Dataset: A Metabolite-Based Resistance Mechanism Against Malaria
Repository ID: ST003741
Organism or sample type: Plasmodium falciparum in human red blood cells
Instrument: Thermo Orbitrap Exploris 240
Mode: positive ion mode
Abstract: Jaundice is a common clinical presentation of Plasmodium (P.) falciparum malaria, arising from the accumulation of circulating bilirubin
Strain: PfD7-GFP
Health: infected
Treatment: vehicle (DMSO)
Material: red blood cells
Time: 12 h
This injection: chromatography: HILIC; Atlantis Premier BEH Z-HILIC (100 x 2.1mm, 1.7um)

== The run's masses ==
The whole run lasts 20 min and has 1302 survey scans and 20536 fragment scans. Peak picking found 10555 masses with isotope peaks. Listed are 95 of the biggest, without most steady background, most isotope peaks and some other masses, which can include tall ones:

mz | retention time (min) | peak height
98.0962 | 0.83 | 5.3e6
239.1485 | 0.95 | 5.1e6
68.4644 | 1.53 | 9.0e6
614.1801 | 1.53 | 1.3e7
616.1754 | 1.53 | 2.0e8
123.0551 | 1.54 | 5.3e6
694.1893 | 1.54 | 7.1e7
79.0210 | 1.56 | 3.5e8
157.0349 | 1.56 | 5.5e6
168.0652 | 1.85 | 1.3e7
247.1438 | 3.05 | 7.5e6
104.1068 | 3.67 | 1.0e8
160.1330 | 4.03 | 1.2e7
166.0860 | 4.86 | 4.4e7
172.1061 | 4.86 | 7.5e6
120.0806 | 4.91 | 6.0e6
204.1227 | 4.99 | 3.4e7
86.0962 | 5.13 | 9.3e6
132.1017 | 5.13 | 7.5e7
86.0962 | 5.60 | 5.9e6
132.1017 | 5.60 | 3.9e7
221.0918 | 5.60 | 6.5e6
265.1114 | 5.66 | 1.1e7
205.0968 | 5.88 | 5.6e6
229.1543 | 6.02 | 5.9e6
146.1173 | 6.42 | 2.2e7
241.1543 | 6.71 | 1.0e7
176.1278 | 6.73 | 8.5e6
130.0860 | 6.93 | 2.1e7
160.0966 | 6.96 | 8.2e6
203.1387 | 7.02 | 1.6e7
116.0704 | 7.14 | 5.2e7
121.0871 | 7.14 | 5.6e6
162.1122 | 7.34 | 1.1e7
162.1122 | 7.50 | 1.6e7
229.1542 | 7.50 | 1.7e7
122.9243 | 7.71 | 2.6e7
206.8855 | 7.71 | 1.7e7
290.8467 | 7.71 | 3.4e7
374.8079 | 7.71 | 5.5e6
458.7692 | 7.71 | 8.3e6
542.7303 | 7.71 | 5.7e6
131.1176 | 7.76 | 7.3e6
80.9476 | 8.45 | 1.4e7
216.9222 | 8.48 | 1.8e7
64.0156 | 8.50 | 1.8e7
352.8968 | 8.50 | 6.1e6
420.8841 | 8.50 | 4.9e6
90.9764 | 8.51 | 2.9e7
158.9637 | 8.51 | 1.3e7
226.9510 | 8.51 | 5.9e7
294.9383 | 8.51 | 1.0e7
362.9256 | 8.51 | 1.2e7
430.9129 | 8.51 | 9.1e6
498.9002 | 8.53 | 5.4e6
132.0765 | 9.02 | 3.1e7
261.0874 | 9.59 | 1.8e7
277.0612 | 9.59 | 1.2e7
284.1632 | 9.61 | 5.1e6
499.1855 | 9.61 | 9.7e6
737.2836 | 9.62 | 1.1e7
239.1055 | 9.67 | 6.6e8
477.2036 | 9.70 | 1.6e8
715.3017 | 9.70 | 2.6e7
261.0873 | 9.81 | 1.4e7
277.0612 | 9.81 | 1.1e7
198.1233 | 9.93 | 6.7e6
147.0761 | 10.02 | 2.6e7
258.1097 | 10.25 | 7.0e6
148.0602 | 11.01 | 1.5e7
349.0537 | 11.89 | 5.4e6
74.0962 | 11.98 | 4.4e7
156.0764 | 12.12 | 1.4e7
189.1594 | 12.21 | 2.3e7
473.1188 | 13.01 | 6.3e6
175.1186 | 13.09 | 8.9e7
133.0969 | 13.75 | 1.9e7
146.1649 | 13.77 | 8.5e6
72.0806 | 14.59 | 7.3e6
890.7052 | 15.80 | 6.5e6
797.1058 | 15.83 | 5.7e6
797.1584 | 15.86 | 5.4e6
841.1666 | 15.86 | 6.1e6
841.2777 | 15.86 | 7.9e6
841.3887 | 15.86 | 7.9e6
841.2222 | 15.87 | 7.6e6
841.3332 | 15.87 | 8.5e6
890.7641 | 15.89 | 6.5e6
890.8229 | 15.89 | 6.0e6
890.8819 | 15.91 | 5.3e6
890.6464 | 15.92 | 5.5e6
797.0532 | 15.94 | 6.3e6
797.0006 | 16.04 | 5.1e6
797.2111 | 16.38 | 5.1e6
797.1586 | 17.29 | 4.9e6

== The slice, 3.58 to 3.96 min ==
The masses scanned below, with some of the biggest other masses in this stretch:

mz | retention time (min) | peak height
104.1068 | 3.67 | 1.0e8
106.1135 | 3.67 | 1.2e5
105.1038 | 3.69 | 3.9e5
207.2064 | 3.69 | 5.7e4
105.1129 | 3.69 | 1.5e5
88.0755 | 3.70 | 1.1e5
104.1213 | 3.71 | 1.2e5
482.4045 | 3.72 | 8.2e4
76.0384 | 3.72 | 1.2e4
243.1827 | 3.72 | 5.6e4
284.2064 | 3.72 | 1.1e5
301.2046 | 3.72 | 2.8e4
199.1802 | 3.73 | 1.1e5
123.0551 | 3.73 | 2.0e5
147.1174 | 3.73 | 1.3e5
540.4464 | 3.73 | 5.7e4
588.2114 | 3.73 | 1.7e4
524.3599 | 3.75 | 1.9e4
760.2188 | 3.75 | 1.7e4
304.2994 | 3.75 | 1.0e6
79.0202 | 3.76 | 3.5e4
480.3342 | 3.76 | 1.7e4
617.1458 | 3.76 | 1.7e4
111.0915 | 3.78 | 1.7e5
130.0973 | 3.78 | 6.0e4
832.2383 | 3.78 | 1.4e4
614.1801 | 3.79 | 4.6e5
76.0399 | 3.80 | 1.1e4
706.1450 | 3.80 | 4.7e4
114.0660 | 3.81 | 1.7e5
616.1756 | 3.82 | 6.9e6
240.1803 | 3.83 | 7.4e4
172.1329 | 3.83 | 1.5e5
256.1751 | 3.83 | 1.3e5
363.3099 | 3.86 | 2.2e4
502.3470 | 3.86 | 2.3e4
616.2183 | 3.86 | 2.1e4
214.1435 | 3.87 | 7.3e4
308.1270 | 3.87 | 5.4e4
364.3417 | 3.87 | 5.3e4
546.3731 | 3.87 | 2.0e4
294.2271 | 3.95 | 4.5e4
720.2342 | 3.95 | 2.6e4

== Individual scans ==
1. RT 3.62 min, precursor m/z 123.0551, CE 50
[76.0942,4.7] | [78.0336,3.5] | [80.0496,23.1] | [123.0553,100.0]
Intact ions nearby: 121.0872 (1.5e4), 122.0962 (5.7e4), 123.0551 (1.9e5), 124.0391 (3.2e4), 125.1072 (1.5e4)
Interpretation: Likely formula C6H6N2O ([M+H]+, ion C6H7N2O+). (p = 0.92).
Possible structures for C6H6N2O [M+H]+ (probability):
- Nicotinamide, NC(=O)c1cccnc1 0.43
- Isonicotinamide, NC(=O)c1ccncc1 0.08
- not listed 0.49
Fragment ions:
- 123.0553 = precursor
- 80.0496 = C5H6N+
- 78.0336 = C5H4N+

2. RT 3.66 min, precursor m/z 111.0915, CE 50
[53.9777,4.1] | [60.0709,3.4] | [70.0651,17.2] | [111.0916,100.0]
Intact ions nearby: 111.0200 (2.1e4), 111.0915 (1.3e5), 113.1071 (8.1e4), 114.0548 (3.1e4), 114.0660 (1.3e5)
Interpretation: The ion is C6H11N2+. (p = 0.99).
Fragment ions:
- 111.0916 = precursor
- 70.0651 = C4H8N+

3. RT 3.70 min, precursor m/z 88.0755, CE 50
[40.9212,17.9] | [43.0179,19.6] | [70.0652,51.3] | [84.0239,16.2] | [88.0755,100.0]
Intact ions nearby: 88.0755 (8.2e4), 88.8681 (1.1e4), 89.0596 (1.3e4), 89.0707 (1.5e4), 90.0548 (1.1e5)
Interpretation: Likely formula C4H9NO ([M+H]+, ion C4H10NO+). (p = 0.93).
Possible structures for C4H9NO [M+H]+ (probability):
- 2-(1-Aziridinyl)ethanol, OCCN1CC1 0.32
- 3-aminobut-3-en-2-ol, C=C(N)C(C)O 0.08
- (1-methylaziridin-2-yl)methanol, CN1CC1CO 0.06
- not listed 0.54
Fragment ions:
- 88.0755 = precursor
- 70.0652 = C4H8N+
- 43.0179 = C2H3O+

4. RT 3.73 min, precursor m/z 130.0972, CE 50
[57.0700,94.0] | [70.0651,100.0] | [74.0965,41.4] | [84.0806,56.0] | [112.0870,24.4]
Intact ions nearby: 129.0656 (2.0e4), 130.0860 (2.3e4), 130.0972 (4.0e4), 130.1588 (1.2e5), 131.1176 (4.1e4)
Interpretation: Likely formula C5H11N3O ([M+H]+, ion C5H12N3O+). (p = 0.77) The spectrum may be mixed.
Fragment ions:
- 112.0870 = C5H10N3+
- 74.0965 = C4H12N+
- 70.0651 = C4H8N+
- 57.0700 = C4H9+

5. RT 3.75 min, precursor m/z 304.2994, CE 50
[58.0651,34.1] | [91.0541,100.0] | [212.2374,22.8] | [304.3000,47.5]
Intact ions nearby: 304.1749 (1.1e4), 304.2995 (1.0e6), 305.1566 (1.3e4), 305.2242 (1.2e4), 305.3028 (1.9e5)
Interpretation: The ion is C21H38N+. (p = 1.00). Class: Benzene and substituted derivatives.
Fragment ions:
- 304.3000 = precursor
- 212.2374 = C14H30N+
- 91.0541 = C7H7+
- 58.0651 = C3H8N+

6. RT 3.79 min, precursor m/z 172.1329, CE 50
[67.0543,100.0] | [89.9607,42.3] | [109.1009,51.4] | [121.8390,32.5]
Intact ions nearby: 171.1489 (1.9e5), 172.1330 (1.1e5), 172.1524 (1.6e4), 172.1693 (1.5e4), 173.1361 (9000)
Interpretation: The ion is C9H18NO2+. (p = 0.99).
Fragment ions:
- 109.1009 = C8H13+
- 67.0543 = C5H7+

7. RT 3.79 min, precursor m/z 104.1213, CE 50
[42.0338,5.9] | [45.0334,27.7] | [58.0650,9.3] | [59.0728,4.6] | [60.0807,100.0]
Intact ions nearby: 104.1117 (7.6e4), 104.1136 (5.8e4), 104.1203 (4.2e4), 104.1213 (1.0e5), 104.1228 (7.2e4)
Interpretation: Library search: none. No confident formula. The spectrum may be mixed.

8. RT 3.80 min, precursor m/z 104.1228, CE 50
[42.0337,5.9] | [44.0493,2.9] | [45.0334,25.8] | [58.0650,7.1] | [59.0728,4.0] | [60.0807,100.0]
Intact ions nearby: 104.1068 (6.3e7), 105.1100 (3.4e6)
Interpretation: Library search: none. No confident formula. The spectrum may be mixed.

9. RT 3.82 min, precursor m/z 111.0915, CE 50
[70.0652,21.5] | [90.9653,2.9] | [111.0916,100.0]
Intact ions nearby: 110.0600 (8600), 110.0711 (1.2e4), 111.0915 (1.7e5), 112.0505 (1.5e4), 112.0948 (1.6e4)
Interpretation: The ion is C6H11N2+. A better scan would help confirm this. (p = 0.98).
Fragment ions:
- 111.0916 = precursor
- 70.0652 = C4H8N+

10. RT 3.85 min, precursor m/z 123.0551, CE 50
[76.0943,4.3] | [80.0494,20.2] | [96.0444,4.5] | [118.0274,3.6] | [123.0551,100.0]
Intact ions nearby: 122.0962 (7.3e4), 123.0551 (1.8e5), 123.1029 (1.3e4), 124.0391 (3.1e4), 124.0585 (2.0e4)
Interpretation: Tentatively Isonicotinamide, NC(=O)c1ccncc1 or a related isomer (C6H6N2O, [M+H]+). (p = 0.53).
Fragment ions:
- 123.0551 = precursor
- 96.0444 = C5H6NO+
- 80.0494 = C5H6N+

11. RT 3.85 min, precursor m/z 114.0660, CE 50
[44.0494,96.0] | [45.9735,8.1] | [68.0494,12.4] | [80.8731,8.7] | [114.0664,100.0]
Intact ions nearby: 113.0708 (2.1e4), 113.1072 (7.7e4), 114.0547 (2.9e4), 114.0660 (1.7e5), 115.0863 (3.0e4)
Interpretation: Likely formula C4H7N3O ([M+H]+, ion C4H8N3O+). (p = 0.83).
Possible structures for C4H7N3O [M+H]+ (probability):
- Creatinine, CN1CC(=O)NC1=N 0.37
- not listed 0.63
Fragment ions:
- 114.0664 = precursor
- 44.0494 = C2H6N+

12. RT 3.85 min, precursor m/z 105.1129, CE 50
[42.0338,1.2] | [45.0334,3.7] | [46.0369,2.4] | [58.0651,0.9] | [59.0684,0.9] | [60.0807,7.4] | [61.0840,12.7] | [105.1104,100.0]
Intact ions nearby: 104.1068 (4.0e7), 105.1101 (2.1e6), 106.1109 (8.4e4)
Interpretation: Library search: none. No confident formula. Small ions: 60.0807 C3H10N+, 58.0651 C3H8N+.

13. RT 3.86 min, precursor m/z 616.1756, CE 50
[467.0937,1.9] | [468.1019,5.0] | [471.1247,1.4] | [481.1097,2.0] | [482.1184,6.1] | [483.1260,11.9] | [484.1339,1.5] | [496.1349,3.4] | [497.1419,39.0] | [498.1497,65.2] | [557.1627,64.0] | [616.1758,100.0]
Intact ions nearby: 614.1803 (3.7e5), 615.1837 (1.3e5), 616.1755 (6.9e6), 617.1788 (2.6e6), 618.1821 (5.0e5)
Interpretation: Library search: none. Tentative formulas, best first: C28H30N3O13+, score 0.23.

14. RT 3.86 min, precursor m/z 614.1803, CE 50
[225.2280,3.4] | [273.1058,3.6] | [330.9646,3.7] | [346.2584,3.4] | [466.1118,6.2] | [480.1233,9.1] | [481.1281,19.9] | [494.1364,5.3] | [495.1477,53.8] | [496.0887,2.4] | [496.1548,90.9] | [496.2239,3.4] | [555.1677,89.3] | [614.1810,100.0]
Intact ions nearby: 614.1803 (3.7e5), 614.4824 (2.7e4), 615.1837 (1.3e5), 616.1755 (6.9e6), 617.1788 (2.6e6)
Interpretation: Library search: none. Tentative formulas, best first: C30H34ClN3O7P+, score 0.10.

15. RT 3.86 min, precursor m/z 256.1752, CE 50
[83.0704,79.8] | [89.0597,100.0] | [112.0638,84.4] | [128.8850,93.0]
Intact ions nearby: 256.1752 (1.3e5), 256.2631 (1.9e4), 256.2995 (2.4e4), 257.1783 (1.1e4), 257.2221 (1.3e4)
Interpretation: The ion is C10H26NO6+. Another ion of the same compound would help confirm this.

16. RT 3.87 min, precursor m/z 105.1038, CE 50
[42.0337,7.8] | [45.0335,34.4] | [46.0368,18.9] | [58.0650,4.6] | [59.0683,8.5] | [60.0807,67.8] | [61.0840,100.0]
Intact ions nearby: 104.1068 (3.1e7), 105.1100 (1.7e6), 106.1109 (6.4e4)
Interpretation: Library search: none. No confident formula. Small ions: 60.0807 C3H10N+, 45.0335 C2H5O+. The spectrum may be mixed.

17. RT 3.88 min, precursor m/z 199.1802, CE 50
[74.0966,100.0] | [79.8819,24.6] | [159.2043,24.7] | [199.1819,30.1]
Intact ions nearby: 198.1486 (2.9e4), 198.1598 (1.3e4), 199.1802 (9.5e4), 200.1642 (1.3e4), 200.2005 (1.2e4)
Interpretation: Likely formula C11H22N2O ([M+H]+, ion C11H23N2O+). (p = 0.75).
Fragment ions:
- 199.1819 = precursor
- 74.0966 = C4H12N+

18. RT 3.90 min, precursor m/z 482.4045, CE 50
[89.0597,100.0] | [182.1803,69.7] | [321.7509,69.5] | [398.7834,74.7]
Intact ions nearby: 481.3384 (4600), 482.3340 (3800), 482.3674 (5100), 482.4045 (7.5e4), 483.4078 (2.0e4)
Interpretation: The ion is C25H56NO7+. A better scan would help confirm this. Much of the strong signal is not assigned to this ion.

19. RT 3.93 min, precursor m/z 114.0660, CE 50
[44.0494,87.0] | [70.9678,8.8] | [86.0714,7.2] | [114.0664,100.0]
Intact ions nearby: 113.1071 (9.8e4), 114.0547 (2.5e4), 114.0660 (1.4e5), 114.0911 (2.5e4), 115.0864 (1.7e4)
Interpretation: Likely formula C4H7N3O ([M+H]+, ion C4H8N3O+). (p = 0.86).
Possible structures for C4H7N3O [M+H]+ (probability):
- Creatinine, CN1CC(=O)NC1=N 0.37
- not listed 0.63
Fragment ions:
- 114.0664 = precursor
- 86.0714 = C3H8N3+
- 44.0494 = C2H6N+

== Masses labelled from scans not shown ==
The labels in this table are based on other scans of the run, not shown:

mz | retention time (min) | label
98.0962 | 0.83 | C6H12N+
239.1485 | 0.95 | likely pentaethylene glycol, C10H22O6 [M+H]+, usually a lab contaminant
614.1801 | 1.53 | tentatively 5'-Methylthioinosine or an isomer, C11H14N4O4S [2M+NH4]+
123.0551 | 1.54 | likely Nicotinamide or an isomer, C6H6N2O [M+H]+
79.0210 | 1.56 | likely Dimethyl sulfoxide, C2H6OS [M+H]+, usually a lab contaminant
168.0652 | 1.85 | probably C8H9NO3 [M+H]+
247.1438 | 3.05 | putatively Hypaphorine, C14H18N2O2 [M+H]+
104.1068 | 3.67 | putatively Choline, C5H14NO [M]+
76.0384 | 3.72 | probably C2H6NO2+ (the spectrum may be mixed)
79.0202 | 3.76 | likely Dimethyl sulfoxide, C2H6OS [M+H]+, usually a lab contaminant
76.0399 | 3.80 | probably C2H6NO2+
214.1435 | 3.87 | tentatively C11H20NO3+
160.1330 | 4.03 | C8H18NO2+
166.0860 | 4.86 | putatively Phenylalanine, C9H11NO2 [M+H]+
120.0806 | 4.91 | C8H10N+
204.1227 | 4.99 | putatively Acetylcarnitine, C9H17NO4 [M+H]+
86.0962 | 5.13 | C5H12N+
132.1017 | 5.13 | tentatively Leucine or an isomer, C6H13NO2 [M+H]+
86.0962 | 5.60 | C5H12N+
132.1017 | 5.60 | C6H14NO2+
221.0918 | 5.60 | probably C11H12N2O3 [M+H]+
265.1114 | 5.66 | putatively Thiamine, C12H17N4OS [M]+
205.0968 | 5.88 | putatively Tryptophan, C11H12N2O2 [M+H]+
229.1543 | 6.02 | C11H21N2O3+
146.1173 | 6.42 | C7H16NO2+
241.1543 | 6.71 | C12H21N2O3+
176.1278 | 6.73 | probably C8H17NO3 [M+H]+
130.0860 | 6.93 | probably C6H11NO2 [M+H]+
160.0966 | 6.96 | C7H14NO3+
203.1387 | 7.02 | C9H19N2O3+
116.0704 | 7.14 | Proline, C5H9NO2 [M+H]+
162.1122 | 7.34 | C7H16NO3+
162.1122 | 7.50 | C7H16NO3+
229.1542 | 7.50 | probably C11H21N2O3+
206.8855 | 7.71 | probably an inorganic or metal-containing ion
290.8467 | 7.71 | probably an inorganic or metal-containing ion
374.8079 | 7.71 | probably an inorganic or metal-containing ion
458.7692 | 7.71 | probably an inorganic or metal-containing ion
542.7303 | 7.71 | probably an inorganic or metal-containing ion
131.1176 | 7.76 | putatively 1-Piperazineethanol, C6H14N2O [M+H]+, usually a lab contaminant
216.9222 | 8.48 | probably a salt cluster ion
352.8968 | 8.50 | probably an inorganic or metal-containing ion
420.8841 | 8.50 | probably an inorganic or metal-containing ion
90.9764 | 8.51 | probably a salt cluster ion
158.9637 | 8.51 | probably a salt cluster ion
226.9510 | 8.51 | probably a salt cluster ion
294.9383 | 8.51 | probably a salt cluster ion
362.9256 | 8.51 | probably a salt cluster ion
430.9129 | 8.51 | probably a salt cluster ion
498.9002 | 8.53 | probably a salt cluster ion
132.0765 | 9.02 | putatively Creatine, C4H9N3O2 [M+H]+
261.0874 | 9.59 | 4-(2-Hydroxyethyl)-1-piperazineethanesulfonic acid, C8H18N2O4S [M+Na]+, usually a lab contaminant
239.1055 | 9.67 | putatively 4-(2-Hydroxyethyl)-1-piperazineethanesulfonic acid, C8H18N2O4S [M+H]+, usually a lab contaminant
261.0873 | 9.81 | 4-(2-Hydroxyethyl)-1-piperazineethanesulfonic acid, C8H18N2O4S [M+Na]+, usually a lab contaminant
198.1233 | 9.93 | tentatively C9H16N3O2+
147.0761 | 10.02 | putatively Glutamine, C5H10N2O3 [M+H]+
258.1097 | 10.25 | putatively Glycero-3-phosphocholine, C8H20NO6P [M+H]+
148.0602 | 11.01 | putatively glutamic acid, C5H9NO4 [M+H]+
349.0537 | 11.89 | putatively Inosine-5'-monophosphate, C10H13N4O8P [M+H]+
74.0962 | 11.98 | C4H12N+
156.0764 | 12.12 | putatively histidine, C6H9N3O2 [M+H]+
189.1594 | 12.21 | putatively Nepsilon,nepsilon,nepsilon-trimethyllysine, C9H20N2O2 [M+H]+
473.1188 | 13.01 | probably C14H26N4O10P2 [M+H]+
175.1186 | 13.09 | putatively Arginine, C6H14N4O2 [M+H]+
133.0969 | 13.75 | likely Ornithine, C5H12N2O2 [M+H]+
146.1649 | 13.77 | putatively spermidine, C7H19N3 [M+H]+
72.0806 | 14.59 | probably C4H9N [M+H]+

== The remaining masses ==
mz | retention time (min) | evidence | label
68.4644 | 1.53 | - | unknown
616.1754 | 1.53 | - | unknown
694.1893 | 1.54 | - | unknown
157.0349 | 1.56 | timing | probably [2M+H]+ of the molecule that gives 79.0210 (likely Dimethyl sulfoxide), usually a lab contaminant
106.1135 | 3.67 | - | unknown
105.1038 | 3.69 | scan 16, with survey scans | probably an isotope peak of 104.1068
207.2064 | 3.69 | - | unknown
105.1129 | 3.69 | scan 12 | unknown
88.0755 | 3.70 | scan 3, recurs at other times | probably C4H9NO [M+H]+ (perhaps background, or a peak's tail)
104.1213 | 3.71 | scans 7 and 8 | unknown
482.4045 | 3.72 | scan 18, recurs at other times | probably C25H56NO7+ (the spectrum may be mixed) (perhaps background, or a peak's tail)
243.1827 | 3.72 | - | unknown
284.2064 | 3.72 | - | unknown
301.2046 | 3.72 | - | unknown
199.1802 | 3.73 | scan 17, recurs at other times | probably C11H22N2O [M+H]+ (perhaps background, or a peak's tail)
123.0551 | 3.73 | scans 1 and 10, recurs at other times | tentatively Isonicotinamide or an isomer, C6H6N2O [M+H]+ (perhaps background, or a peak's tail)
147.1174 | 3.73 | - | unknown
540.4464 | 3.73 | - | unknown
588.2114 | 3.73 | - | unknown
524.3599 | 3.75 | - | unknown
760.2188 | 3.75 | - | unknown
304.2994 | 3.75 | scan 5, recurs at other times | C21H38N+ (perhaps background, or a peak's tail)
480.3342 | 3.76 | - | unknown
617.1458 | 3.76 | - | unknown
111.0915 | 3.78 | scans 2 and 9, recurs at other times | C6H11N2+ (perhaps background, or a peak's tail)
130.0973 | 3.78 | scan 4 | probably C5H11N3O [M+H]+ (the spectrum may be mixed)
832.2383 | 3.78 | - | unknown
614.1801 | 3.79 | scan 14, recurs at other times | unknown (perhaps background, or a peak's tail)
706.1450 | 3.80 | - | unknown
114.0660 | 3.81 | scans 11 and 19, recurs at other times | probably C4H7N3O [M+H]+ (perhaps background, or a peak's tail)
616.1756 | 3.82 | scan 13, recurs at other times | unknown (perhaps background, or a peak's tail)
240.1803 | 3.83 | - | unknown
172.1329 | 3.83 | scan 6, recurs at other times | C9H18NO2+ (perhaps background, or a peak's tail)
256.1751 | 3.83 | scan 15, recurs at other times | probably C10H26NO6+ (perhaps background, or a peak's tail)
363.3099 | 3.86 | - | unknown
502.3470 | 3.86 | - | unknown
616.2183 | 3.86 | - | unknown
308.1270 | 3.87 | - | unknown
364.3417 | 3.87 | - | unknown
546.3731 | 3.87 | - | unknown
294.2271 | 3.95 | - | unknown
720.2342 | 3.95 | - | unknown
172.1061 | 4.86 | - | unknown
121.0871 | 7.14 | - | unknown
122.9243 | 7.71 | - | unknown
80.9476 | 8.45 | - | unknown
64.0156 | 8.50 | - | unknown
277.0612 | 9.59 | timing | probably [M+K]+ of the molecule that gives 261.0874 (C8H18N2O4S), usually a lab contaminant
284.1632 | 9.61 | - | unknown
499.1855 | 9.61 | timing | probably [2M+Na]+ of the molecule that gives 261.0874 (C8H18N2O4S), usually a lab contaminant
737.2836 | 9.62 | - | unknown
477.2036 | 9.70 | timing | probably [2M+H]+ of the molecule that gives 239.1055 (C8H18N2O4S), usually a lab contaminant
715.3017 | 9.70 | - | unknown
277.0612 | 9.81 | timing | probably [M+K]+ of the molecule that gives 261.0873 (C8H18N2O4S), usually a lab contaminant
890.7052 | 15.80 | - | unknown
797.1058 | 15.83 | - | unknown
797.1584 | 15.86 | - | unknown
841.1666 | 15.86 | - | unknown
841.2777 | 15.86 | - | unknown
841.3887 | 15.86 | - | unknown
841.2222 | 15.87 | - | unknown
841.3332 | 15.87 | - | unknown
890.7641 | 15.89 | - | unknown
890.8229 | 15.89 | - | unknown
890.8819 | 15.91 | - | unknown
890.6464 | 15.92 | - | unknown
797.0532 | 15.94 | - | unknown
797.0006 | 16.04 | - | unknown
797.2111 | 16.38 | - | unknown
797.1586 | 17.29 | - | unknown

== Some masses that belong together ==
- At 1.56 min, 2 masses probably come from one molecule, likely Dimethyl sulfoxide (C2H6OS), usually a lab contaminant: 79.0210 [M+H]+ and 157.0349 [2M+H]+.
- At 9.59 min, 3 masses probably come from one molecule, 4-(2-Hydroxyethyl)-1-piperazineethanesulfonic acid (C8H18N2O4S), usually a lab contaminant: 261.0874 [M+Na]+, 277.0612 [M+K]+ and 499.1855 [2M+Na]+.
- At 9.67 min, 2 masses probably come from one molecule, putatively 4-(2-Hydroxyethyl)-1-piperazineethanesulfonic acid (C8H18N2O4S), usually a lab contaminant: 239.1055 [M+H]+ and 477.2036 [2M+H]+.
- At 9.81 min, 2 masses probably come from one molecule, 4-(2-Hydroxyethyl)-1-piperazineethanesulfonic acid (C8H18N2O4S), usually a lab contaminant: 261.0873 [M+Na]+ and 277.0612 [M+K]+.